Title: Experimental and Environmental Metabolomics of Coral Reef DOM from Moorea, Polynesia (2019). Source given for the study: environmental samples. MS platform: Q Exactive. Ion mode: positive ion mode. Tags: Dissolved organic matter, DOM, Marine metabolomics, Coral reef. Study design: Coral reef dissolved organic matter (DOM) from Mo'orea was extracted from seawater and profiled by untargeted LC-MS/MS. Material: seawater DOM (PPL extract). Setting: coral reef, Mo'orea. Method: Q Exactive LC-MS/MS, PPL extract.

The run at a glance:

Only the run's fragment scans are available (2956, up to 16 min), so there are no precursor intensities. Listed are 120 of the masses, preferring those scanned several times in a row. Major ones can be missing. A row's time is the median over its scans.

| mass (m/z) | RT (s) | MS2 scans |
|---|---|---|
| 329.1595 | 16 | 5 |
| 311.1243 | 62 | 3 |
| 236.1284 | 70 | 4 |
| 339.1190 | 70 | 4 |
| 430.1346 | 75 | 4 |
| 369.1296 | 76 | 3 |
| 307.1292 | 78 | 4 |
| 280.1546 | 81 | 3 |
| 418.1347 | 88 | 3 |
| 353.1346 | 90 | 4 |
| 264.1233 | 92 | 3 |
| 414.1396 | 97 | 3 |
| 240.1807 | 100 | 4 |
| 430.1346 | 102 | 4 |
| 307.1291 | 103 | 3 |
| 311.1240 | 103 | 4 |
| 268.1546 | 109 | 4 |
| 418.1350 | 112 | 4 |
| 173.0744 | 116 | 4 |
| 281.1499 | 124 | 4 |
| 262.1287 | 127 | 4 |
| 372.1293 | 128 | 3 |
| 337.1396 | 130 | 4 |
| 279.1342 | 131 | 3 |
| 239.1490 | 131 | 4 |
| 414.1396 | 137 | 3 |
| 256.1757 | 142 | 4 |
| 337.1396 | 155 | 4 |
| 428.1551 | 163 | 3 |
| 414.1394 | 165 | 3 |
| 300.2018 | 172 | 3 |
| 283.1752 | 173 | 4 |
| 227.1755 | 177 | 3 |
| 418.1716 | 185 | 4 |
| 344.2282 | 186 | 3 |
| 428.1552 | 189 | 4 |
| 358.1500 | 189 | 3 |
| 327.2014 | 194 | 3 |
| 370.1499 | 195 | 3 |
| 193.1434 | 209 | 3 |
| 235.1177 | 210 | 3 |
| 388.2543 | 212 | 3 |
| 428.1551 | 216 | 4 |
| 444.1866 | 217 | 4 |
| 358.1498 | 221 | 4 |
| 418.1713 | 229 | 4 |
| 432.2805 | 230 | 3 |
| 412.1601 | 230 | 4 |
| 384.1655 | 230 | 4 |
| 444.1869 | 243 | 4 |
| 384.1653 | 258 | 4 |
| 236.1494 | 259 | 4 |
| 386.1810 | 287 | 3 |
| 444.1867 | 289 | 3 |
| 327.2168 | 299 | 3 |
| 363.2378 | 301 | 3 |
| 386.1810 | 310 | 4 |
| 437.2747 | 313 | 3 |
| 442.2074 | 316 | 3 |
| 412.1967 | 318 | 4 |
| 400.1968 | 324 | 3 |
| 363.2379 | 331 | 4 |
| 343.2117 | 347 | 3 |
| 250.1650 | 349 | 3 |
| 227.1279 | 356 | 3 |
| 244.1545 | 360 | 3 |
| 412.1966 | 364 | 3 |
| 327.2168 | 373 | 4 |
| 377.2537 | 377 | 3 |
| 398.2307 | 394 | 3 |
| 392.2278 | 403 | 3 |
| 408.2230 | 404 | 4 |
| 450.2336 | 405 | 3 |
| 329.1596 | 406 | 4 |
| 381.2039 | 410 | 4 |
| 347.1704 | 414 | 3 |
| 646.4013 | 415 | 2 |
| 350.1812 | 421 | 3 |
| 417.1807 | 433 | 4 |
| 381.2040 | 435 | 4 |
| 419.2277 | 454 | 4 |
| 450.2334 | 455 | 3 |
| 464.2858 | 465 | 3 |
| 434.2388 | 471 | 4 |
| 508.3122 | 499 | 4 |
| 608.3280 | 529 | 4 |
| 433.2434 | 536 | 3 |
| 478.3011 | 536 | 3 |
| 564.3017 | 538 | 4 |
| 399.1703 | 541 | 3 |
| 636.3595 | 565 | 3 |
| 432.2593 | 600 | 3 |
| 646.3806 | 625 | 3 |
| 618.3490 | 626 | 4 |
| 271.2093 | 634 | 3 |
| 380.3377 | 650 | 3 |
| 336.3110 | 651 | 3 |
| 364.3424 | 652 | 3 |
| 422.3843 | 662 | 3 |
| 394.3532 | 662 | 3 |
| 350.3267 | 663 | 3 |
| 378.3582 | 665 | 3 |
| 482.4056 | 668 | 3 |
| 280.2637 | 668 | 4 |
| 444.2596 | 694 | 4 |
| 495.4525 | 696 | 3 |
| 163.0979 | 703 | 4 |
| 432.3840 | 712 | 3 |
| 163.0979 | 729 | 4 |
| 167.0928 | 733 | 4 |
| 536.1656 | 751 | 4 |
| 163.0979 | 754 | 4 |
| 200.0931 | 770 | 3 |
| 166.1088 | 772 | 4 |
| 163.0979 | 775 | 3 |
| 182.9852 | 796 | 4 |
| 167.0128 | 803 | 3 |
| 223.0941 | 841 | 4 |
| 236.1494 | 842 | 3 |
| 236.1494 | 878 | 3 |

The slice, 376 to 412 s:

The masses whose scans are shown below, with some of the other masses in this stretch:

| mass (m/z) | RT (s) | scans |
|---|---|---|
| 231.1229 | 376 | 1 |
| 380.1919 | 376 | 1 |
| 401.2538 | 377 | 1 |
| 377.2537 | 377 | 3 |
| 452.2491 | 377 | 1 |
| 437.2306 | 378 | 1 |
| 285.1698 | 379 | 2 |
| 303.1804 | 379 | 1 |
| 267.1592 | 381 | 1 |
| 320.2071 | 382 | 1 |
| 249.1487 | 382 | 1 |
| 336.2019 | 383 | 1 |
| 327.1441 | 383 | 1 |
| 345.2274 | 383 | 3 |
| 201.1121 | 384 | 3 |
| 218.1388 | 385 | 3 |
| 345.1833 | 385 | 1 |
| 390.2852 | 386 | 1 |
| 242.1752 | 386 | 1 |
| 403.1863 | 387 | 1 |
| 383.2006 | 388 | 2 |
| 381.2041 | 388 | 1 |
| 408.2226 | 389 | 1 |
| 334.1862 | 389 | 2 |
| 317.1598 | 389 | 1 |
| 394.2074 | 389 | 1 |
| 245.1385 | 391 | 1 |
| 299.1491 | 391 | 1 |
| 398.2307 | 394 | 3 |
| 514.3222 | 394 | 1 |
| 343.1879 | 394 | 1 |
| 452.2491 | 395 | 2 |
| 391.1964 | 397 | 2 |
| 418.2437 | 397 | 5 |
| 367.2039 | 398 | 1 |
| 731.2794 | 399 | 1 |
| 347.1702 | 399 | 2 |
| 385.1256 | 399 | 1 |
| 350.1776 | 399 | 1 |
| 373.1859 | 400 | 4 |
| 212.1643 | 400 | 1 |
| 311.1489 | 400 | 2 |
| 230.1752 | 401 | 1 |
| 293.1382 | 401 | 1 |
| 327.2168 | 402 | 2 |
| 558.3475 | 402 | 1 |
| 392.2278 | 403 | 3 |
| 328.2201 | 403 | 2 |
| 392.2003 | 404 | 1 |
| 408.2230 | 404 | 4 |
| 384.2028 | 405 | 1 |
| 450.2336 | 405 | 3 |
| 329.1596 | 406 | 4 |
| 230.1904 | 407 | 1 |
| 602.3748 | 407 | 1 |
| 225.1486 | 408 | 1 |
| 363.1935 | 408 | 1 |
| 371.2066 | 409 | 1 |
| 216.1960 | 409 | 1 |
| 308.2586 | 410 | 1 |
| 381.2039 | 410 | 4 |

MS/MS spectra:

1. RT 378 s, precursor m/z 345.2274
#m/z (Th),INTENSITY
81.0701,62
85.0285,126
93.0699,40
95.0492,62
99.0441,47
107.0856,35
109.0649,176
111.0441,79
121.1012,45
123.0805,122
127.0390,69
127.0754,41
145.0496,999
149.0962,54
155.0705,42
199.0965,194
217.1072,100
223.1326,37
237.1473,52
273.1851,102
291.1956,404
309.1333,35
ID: C18H33O6+; most likely C18H32O6 as [M+H]+. No structure assigned.
Assigned peaks: 291.1956: C18H27O3+ | 273.1851: C18H25O2+ | 217.1072: C10H17O5+ | 199.0965: C10H15O4+ | 155.0705: C8H11O3+ | 149.0962: C10H13O+ | 145.0496: C6H9O4+ | 127.0754: C7H11O2+ | 127.0390: C6H7O3+ | 123.0805: C8H11O+ | 121.1012: C9H13+ | 111.0441: C6H7O2+ | 109.0649: C7H9O+ | 99.0441: C5H7O2+ | 95.0492: C6H7O+ | 93.0699: C7H9+ | 85.0285: C4H5O2+ | 81.0701: C6H9+

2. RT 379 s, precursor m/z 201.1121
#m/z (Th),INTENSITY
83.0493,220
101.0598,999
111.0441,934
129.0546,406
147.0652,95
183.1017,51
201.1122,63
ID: Ion formula C10H17O4+; adduct and structure open. Possibly formed in the source.
Assigned peaks: 201.1122: C10H17O4+ (precursor) | 183.1017: C10H15O3+ | 147.0652: C6H11O4+ | 111.0441: C6H7O2+ | 101.0598: C5H9O2+ | 83.0493: C5H7O+

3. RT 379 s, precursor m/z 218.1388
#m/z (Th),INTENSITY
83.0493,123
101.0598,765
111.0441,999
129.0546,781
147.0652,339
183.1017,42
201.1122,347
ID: Ion formula C10H20NO4+; adduct and structure open.
Assigned peaks: 201.1122: C10H17O4+ | 183.1017: C10H15O3+ | 147.0652: C6H11O4+ | 111.0441: C6H7O2+ | 101.0598: C5H9O2+ | 83.0493: C5H7O+

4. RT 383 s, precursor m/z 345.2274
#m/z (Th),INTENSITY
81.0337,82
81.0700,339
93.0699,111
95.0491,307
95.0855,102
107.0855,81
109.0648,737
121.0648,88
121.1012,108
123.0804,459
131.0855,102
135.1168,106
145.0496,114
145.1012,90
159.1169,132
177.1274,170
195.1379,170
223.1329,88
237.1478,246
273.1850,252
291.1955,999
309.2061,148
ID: C18H33O6+; most likely C18H32O6 as [M+H]+. No structure assigned.
Structure candidates for C18H32O6 [M+H]+, most likely first: delta14-9-PhytoF, CCC(O)C=CC(O)C1CC(O)C(CCCCCCCC(=O)O)O1: 8% | FA 18:2+4O, CCC(O)C1CC(O)C(C=CC(O)CCCCCCCC(=O)O)O1: 5% | delta14-10-PhytoF, CCC(O)C=CC1OC(C(O)CCCCCCCC(=O)O)CC1O: 4% | something else: 83%
Assigned peaks: 309.2061: C18H29O4+ | 291.1955: C18H27O3+ | 273.1850: C18H25O2+ | 195.1379: C12H19O2+ | 177.1274: C12H17O+ | 159.1169: C12H15+ | 145.1012: C11H13+ | 145.0496: C6H9O4+ | 135.1168: C10H15+ | 131.0855: C10H11+ | 123.0804: C8H11O+ | 121.1012: C9H13+ | 121.0648: C8H9O+ | 109.0648: C7H9O+ | 107.0855: C8H11+ | 95.0855: C7H11+ | 95.0491: C6H7O+ | 93.0699: C7H9+ | 81.0700: C6H9+ | 81.0337: C5H5O+

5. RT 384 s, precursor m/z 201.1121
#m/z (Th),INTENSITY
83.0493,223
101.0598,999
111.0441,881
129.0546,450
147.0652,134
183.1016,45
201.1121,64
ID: Ion formula C10H17O4+; adduct and structure open. Possibly formed in the source.
Assigned peaks: 201.1121: C10H17O4+ (precursor) | 183.1016: C10H15O3+ | 147.0652: C6H11O4+ | 111.0441: C6H7O2+ | 101.0598: C5H9O2+ | 83.0493: C5H7O+

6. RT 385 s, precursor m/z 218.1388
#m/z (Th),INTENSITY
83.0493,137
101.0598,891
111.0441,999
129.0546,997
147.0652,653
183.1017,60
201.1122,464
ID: Ion formula C10H20NO4+; adduct and structure open.
Assigned peaks: 201.1122: C10H17O4+ | 183.1017: C10H15O3+ | 147.0652: C6H11O4+ | 111.0441: C6H7O2+ | 101.0598: C5H9O2+ | 83.0493: C5H7O+

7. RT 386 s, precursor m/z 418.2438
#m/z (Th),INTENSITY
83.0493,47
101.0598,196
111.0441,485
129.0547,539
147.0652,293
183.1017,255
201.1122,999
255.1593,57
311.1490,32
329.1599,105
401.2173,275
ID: Formula C20H32O8, ion [M+NH4]+. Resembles (AA-BD)2 cylic (O=C1CCCCC(=O)OCCCCOC(=O)CCCCC(=O)OCCCCO1) but not peak for peak; possibly an isomer.
Assigned peaks: 401.2173: C20H33O8+ | 255.1593: C14H23O4+ | 201.1122: C10H17O4+ | 183.1017: C10H15O3+ | 147.0652: C6H11O4+ | 111.0441: C6H7O2+ | 101.0598: C5H9O2+ | 83.0493: C5H7O+

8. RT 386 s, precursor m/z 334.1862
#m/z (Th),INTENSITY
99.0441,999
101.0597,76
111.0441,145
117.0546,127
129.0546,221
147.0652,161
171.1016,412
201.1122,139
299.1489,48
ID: Ion formula C15H28NO7+; adduct and structure open.
Assigned peaks: 299.1489: C15H23O6+ | 201.1122: C10H17O4+ | 171.1016: C9H15O3+ | 147.0652: C6H11O4+ | 117.0546: C5H9O3+ | 111.0441: C6H7O2+ | 101.0597: C5H9O2+ | 99.0441: C5H7O2+

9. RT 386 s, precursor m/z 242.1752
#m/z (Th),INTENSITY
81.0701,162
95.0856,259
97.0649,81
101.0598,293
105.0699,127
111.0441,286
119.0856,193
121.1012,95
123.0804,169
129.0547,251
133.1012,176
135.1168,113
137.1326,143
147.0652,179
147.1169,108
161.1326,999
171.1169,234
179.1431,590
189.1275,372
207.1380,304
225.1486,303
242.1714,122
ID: Ion formula C13H24NO3+; adduct and structure open.
Assigned peaks: 225.1486: C13H21O3+ | 207.1380: C13H19O2+ | 189.1275: C13H17O+ | 179.1431: C12H19O+ | 171.1169: C13H15+ | 161.1326: C12H17+ | 147.1169: C11H15+ | 137.1326: C10H17+ | 135.1168: C10H15+ | 133.1012: C10H13+ | 123.0804: C8H11O+ | 121.1012: C9H13+ | 119.0856: C9H11+ | 111.0441: C6H7O2+ | 105.0699: C8H9+ | 101.0598: C5H9O2+ | 97.0649: C6H9O+ | 95.0856: C7H11+ | 81.0701: C6H9+

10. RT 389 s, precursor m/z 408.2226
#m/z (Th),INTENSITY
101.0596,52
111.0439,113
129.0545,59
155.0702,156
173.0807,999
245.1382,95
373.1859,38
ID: C18H34NO9+; most likely C18H30O9 as [M+NH4]+. No structure assigned.
Assigned peaks: 245.1382: C12H21O5+ | 173.0807: C8H13O4+ | 155.0702: C8H11O3+ | 111.0439: C6H7O2+ | 101.0596: C5H9O2+

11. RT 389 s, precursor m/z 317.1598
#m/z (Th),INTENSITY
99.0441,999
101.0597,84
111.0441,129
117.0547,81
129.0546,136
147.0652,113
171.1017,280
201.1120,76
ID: Ion formula C15H25O7+; adduct and structure open.
Assigned peaks: 201.1120: C10H17O4+ | 171.1017: C9H15O3+ | 147.0652: C6H11O4+ | 117.0547: C5H9O3+ | 111.0441: C6H7O2+ | 101.0597: C5H9O2+ | 99.0441: C5H7O2+

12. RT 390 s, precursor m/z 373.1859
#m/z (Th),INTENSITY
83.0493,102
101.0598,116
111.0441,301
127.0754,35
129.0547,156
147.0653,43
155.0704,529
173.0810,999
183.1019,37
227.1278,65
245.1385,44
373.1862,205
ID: Ion formula C18H29O8+; adduct and structure open.
Assigned peaks: 373.1862: C18H29O8+ (precursor) | 245.1385: C12H21O5+ | 227.1278: C12H19O4+ | 173.0810: C8H13O4+ | 155.0704: C8H11O3+ | 147.0653: C6H11O4+ | 111.0441: C6H7O2+ | 101.0598: C5H9O2+ | 83.0493: C5H7O+

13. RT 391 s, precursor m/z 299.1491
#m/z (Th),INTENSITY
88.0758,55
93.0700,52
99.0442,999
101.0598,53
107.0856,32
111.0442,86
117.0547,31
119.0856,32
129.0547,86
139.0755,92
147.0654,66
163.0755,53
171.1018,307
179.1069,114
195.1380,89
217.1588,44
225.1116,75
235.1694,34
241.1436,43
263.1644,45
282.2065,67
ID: Best ion formula, uncertain: C15H23O6+.
Assigned peaks: 241.1436: C13H21O4+ | 225.1116: C12H17O4+ | 195.1380: C12H19O2+ | 179.1069: C11H15O2+ | 171.1018: C9H15O3+ | 163.0755: C10H11O2+ | 147.0654: C6H11O4+ | 139.0755: C8H11O2+ | 111.0442: C6H7O2+ | 101.0598: C5H9O2+ | 99.0442: C5H7O2+ | 93.0700: C7H9+

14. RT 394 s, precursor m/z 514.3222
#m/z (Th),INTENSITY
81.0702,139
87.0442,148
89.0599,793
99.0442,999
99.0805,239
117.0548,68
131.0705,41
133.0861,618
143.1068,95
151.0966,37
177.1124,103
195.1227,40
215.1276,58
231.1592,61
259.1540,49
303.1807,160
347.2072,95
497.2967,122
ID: C23H48NO11+; most likely C23H44O11 as [M+NH4]+. No structure assigned.
Assigned peaks: 497.2967: C23H45O11+ | 259.1540: C13H23O5+ | 231.1592: C12H23O4+ | 215.1276: C11H19O4+ | 195.1227: C8H19O5+ | 177.1124: C8H17O4+ | 143.1068: C8H15O2+ | 133.0861: C6H13O3+ | 131.0705: C6H11O3+ | 117.0548: C5H9O3+ | 99.0805: C6H11O+ | 99.0442: C5H7O2+ | 89.0599: C4H9O2+ | 87.0442: C4H7O2+ | 81.0702: C6H9+

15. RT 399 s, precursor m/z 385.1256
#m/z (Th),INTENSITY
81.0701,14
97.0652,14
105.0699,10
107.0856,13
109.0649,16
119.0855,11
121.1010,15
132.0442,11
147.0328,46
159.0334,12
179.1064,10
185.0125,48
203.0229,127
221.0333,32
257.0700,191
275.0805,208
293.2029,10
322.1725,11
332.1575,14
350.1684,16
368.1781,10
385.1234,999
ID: By mass alone: 132.0442 C8H6NO+, 121.1010 C9H13+, 119.0855 C9H11+, 109.0649 C7H9O+, 107.0856 C8H11+, 97.0652 C6H9O+, 81.0701 C6H9+. No formula scored well. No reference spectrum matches.

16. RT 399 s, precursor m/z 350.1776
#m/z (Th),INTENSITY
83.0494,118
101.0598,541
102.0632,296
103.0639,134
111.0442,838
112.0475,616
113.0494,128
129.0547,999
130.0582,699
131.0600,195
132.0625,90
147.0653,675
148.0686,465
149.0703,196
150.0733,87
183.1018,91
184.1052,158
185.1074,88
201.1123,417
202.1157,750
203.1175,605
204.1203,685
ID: Likely magnesium adduct ion: MgC12H28N3O7+.

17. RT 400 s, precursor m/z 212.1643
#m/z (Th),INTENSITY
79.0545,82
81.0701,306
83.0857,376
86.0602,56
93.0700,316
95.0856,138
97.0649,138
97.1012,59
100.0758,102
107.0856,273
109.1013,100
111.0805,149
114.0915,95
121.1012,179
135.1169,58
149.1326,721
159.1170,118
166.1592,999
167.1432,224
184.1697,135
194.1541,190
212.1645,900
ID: Ion formula C12H22NO2+; adduct and structure open.
Assigned peaks: 212.1645: C12H22NO2+ (precursor) | 194.1541: C12H20NO+ | 184.1697: C11H22NO+ | 167.1432: C11H19O+ | 166.1592: C11H20N+ | 159.1170: C12H15+ | 149.1326: C11H17+ | 135.1169: C10H15+ | 121.1012: C9H13+ | 114.0915: C6H12NO+ | 111.0805: C7H11O+ | 109.1013: C8H13+ | 107.0856: C8H11+ | 100.0758: C5H10NO+ | 97.1012: C7H13+ | 97.0649: C6H9O+ | 95.0856: C7H11+ | 93.0700: C7H9+ | 86.0602: C4H8NO+ | 83.0857: C6H11+ | 81.0701: C6H9+ | 79.0545: C6H7+

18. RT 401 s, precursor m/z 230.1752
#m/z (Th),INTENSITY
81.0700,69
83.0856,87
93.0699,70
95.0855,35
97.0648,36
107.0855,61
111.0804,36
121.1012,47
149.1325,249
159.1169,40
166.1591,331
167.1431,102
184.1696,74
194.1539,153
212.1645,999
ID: C12H24NO3+; most likely C12H23NO3 as [M+H]+. No structure assigned. Class: Fatty Acyls.
Structure candidates for C12H23NO3 [M+H]+, most likely first: 12-amino-12-oxododecanoic acid, NC(=O)CCCCCCCCCCC(=O)O (in silico): 21% | something else: 79%
Assigned peaks: 212.1645: C12H22NO2+ | 194.1539: C12H20NO+ | 184.1696: C11H22NO+ | 167.1431: C11H19O+ | 166.1591: C11H20N+ | 149.1325: C11H17+ | 121.1012: C9H13+ | 107.0855: C8H11+ | 93.0699: C7H9+ | 83.0856: C6H11+ | 81.0700: C6H9+

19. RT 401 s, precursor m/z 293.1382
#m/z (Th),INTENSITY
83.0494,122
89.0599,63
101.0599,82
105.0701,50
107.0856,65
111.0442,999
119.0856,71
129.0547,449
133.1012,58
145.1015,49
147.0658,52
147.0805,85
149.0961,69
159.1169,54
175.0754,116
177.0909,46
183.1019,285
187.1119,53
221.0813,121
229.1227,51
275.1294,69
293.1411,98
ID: Best ion formula, uncertain: C16H21O5+. Another ion of the same compound would help confirm this.
Assigned peaks: 293.1411: C16H21O5+ (precursor) | 229.1227: C15H17O2+ | 221.0813: C12H13O4+ | 187.1119: C13H15O+ | 183.1019: C10H15O3+ | 177.0909: C11H13O2+ | 175.0754: C11H11O2+ | 159.1169: C12H15+ | 149.0961: C10H13O+ | 147.0805: C10H11O+ | 147.0658: C6H11O4+ | 145.1015: C11H13+ | 133.1012: C10H13+ | 119.0856: C9H11+ | 111.0442: C6H7O2+ | 107.0856: C8H11+ | 105.0701: C8H9+ | 101.0599: C5H9O2+ | 89.0599: C4H9O2+ | 83.0494: C5H7O+

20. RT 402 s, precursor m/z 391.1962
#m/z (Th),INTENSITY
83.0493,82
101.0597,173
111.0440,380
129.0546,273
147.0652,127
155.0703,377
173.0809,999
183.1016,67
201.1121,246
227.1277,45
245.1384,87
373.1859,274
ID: C18H31O9+; most likely C18H30O9 as [M+H]+. No structure assigned.
Assigned peaks: 373.1859: C18H29O8+ | 245.1384: C12H21O5+ | 227.1277: C12H19O4+ | 201.1121: C10H17O4+ | 183.1016: C10H15O3+ | 173.0809: C8H13O4+ | 155.0703: C8H11O3+ | 147.0652: C6H11O4+ | 111.0440: C6H7O2+ | 101.0597: C5H9O2+ | 83.0493: C5H7O+

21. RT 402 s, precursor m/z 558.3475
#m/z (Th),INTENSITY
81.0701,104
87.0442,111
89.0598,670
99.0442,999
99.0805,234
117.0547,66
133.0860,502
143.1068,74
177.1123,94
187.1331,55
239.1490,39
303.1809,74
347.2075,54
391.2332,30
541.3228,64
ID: C25H52NO12+; most likely C25H48O12 as [M+NH4]+. No structure assigned.
Assigned peaks: 541.3228: C25H49O12+ | 303.1809: C15H27O6+ | 187.1331: C10H19O3+ | 177.1123: C8H17O4+ | 143.1068: C8H15O2+ | 133.0860: C6H13O3+ | 117.0547: C5H9O3+ | 99.0805: C6H11O+ | 99.0442: C5H7O2+ | 89.0598: C4H9O2+ | 87.0442: C4H7O2+ | 81.0701: C6H9+

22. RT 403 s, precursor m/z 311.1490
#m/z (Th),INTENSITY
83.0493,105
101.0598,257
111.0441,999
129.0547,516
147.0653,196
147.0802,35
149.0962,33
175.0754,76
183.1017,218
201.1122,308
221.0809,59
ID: C16H23O6+; most likely C16H22O6 as [M+H]+. No structure assigned. A better scan would help confirm this.
Assigned peaks: 221.0809: C12H13O4+ | 201.1122: C10H17O4+ | 183.1017: C10H15O3+ | 175.0754: C11H11O2+ | 147.0653: C6H11O4+ | 111.0441: C6H7O2+ | 101.0598: C5H9O2+ | 83.0493: C5H7O+

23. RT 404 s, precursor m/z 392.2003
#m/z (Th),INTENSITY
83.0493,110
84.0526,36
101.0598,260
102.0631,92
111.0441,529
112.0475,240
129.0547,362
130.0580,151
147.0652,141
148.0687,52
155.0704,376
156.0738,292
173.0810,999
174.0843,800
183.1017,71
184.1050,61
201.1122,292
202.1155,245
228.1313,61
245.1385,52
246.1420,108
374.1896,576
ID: C18H31O9+; most likely C18H30O9 as [M+H]+. No structure assigned. The selected precursor is its M+1 isotope peak.

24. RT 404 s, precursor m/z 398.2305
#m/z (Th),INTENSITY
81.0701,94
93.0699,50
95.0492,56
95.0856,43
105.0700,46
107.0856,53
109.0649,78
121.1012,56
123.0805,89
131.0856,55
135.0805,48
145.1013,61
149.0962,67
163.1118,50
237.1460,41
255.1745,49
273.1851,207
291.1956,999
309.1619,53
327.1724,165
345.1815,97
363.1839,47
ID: Best ion formula, uncertain: C18H37ClNO6+.
Assigned peaks: 327.1724: C18H28ClO3+ | 309.1619: C18H26ClO2+ | 163.1118: C11H15O+ | 149.0962: C10H13O+ | 145.1013: C11H13+ | 135.0805: C9H11O+ | 131.0856: C10H11+ | 123.0805: C8H11O+ | 121.1012: C9H13+ | 109.0649: C7H9O+ | 107.0856: C8H11+ | 105.0700: C8H9+ | 95.0856: C7H11+ | 95.0492: C6H7O+ | 93.0699: C7H9+ | 81.0701: C6H9+

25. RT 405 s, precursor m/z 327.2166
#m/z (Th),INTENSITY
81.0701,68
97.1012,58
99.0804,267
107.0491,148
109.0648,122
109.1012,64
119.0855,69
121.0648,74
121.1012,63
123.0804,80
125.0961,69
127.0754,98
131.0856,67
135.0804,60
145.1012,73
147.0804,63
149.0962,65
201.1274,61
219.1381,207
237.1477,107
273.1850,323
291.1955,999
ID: C18H31O5+; most likely C18H30O5 as [M+H]+. No structure assigned.
Assigned peaks: 291.1955: C18H27O3+ | 273.1850: C18H25O2+ | 149.0962: C10H13O+ | 147.0804: C10H11O+ | 145.1012: C11H13+ | 135.0804: C9H11O+ | 131.0856: C10H11+ | 127.0754: C7H11O2+ | 125.0961: C8H13O+ | 123.0804: C8H11O+ | 121.1012: C9H13+ | 121.0648: C8H9O+ | 119.0855: C9H11+ | 109.1012: C8H13+ | 109.0648: C7H9O+ | 107.0491: C7H7O+ | 99.0804: C6H11O+ | 97.1012: C7H13+ | 81.0701: C6H9+

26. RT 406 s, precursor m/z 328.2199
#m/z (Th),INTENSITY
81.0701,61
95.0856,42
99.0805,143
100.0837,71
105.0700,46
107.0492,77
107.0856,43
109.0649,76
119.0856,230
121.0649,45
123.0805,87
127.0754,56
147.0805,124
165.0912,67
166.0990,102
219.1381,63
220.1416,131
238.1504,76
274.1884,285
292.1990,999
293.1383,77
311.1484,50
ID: Best ion formula, uncertain: C18H31O5+. The selected precursor is its M+1 isotope peak.

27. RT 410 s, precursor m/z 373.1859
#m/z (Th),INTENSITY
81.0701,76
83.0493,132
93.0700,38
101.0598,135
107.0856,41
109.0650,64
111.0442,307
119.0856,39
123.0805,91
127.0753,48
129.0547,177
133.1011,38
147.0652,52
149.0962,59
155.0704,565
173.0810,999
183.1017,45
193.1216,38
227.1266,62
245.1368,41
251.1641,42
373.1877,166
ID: C18H29O8+; most likely C18H28O8 as [M+H]+. No structure assigned.
Structure candidates for C18H28O8 [M+H]+, most likely first: O=C1CCCCC(=O)OCCOC(=O)CCCCC(=O)OCCCCO1 (in silico): 12% | O=C1CCCCC(=O)OCCCCOC(=O)CCC(=O)OCCCCO1 (in silico): 3% | something else: 85%
Assigned peaks: 373.1877: C18H29O8+ (precursor) | 251.1641: C15H23O3+ | 183.1017: C10H15O3+ | 173.0810: C8H13O4+ | 155.0704: C8H11O3+ | 149.0962: C10H13O+ | 147.0652: C6H11O4+ | 127.0753: C7H11O2+ | 123.0805: C8H11O+ | 111.0442: C6H7O2+ | 109.0650: C7H9O+ | 107.0856: C8H11+ | 101.0598: C5H9O2+ | 83.0493: C5H7O+ | 81.0701: C6H9+

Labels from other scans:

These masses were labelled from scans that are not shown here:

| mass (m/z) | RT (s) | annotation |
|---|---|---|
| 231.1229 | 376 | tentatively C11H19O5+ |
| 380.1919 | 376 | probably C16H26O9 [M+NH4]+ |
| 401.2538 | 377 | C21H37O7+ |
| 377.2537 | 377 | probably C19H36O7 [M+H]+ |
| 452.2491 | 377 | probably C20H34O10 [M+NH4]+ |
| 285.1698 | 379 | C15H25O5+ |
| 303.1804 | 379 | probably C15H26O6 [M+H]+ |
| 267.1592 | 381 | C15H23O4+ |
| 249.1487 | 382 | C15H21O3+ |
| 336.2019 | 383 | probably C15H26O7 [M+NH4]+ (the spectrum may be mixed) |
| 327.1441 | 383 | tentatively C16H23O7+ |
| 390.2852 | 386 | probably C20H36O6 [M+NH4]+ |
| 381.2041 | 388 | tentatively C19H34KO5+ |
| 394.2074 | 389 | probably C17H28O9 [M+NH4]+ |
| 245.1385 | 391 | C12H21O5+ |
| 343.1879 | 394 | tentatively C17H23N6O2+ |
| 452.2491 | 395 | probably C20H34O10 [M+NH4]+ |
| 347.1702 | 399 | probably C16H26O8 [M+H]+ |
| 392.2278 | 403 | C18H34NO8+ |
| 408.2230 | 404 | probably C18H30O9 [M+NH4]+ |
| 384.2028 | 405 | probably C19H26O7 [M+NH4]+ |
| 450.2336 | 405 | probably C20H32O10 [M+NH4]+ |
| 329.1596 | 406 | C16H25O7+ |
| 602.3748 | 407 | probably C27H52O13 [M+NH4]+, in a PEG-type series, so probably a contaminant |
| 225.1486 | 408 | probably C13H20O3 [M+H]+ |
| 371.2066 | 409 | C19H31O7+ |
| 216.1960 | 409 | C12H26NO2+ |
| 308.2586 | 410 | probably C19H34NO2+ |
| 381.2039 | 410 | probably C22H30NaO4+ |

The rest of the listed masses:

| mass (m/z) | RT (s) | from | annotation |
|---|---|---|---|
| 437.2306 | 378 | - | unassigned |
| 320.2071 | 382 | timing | probably [M+NH4]+ of the molecule that gives 303.1804 (C15H26O6) |
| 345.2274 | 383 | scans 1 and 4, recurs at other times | probably C18H32O6 [M+H]+ (perhaps background, or a peak's tail) |
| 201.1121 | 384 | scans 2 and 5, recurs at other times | C10H17O4+ (perhaps background, or a peak's tail) |
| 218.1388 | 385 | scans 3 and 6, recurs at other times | C10H20NO4+ (perhaps background, or a peak's tail) |
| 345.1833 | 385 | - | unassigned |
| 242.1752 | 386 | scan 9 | C13H24NO3+ |
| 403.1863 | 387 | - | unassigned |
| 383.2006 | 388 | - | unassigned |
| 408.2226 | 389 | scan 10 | probably C18H30O9 [M+NH4]+ |
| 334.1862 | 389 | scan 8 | C15H28NO7+ |
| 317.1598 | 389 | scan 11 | C15H25O7+ |
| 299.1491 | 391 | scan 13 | tentatively C15H23O6+ |
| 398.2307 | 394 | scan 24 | tentatively C18H37ClNO6+ |
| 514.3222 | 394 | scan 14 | probably C23H44O11 [M+NH4]+, in a PEG-type series, so probably a contaminant |
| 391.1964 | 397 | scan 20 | probably C18H30O9 [M+H]+ |
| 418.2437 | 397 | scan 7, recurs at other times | tentatively (AA-BD)2 cylic or an isomer, C20H32O8 [M+NH4]+, usually a lab contaminant (perhaps background, or a peak's tail) |
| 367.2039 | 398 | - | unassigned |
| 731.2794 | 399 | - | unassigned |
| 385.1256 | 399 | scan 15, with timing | probably [M+K]+ of the molecule that gives 347.1702 (C16H26O8) |
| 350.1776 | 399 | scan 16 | probably a magnesium adduct ion |
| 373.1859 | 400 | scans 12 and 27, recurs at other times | probably C18H28O8 [M+H]+ (perhaps background, or a peak's tail) |
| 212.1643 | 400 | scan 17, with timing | probably [M+H-H2O]+ of the molecule that gives 230.1752 (C12H23NO3) |
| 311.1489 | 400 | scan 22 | probably C16H22O6 [M+H]+ |
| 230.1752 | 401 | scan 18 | probably C12H23NO3 [M+H]+ |
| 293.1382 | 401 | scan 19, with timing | probably [M+H-H2O]+ of the molecule that gives 311.1489 (C16H22O6) |
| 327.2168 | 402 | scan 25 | probably C18H30O5 [M+H]+ |
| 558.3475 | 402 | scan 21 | probably C25H48O12 [M+NH4]+, in a PEG-type series, so probably a contaminant |
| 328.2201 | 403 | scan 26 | perhaps an isotope peak of C18H31O5+ |
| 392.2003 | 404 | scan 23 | perhaps an isotope peak of C18H31O9+ |
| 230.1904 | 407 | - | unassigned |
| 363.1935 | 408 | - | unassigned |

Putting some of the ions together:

- At 379 s, 2 masses probably come from one molecule, C15H26O6: 303.1804 [M+H]+ and 320.2071 [M+NH4]+.
- At 399 s, 2 masses probably come from one molecule, C16H26O8: 347.1702 [M+H]+ and 385.1256 [M+K]+.
- At 400 s, 2 masses probably come from one molecule, C16H22O6: 311.1489 [M+H]+ and 293.1382 [M+H-H2O]+.
- At 401 s, 2 masses probably come from one molecule, C12H23NO3: 230.1752 [M+H]+ and 212.1643 [M+H-H2O]+.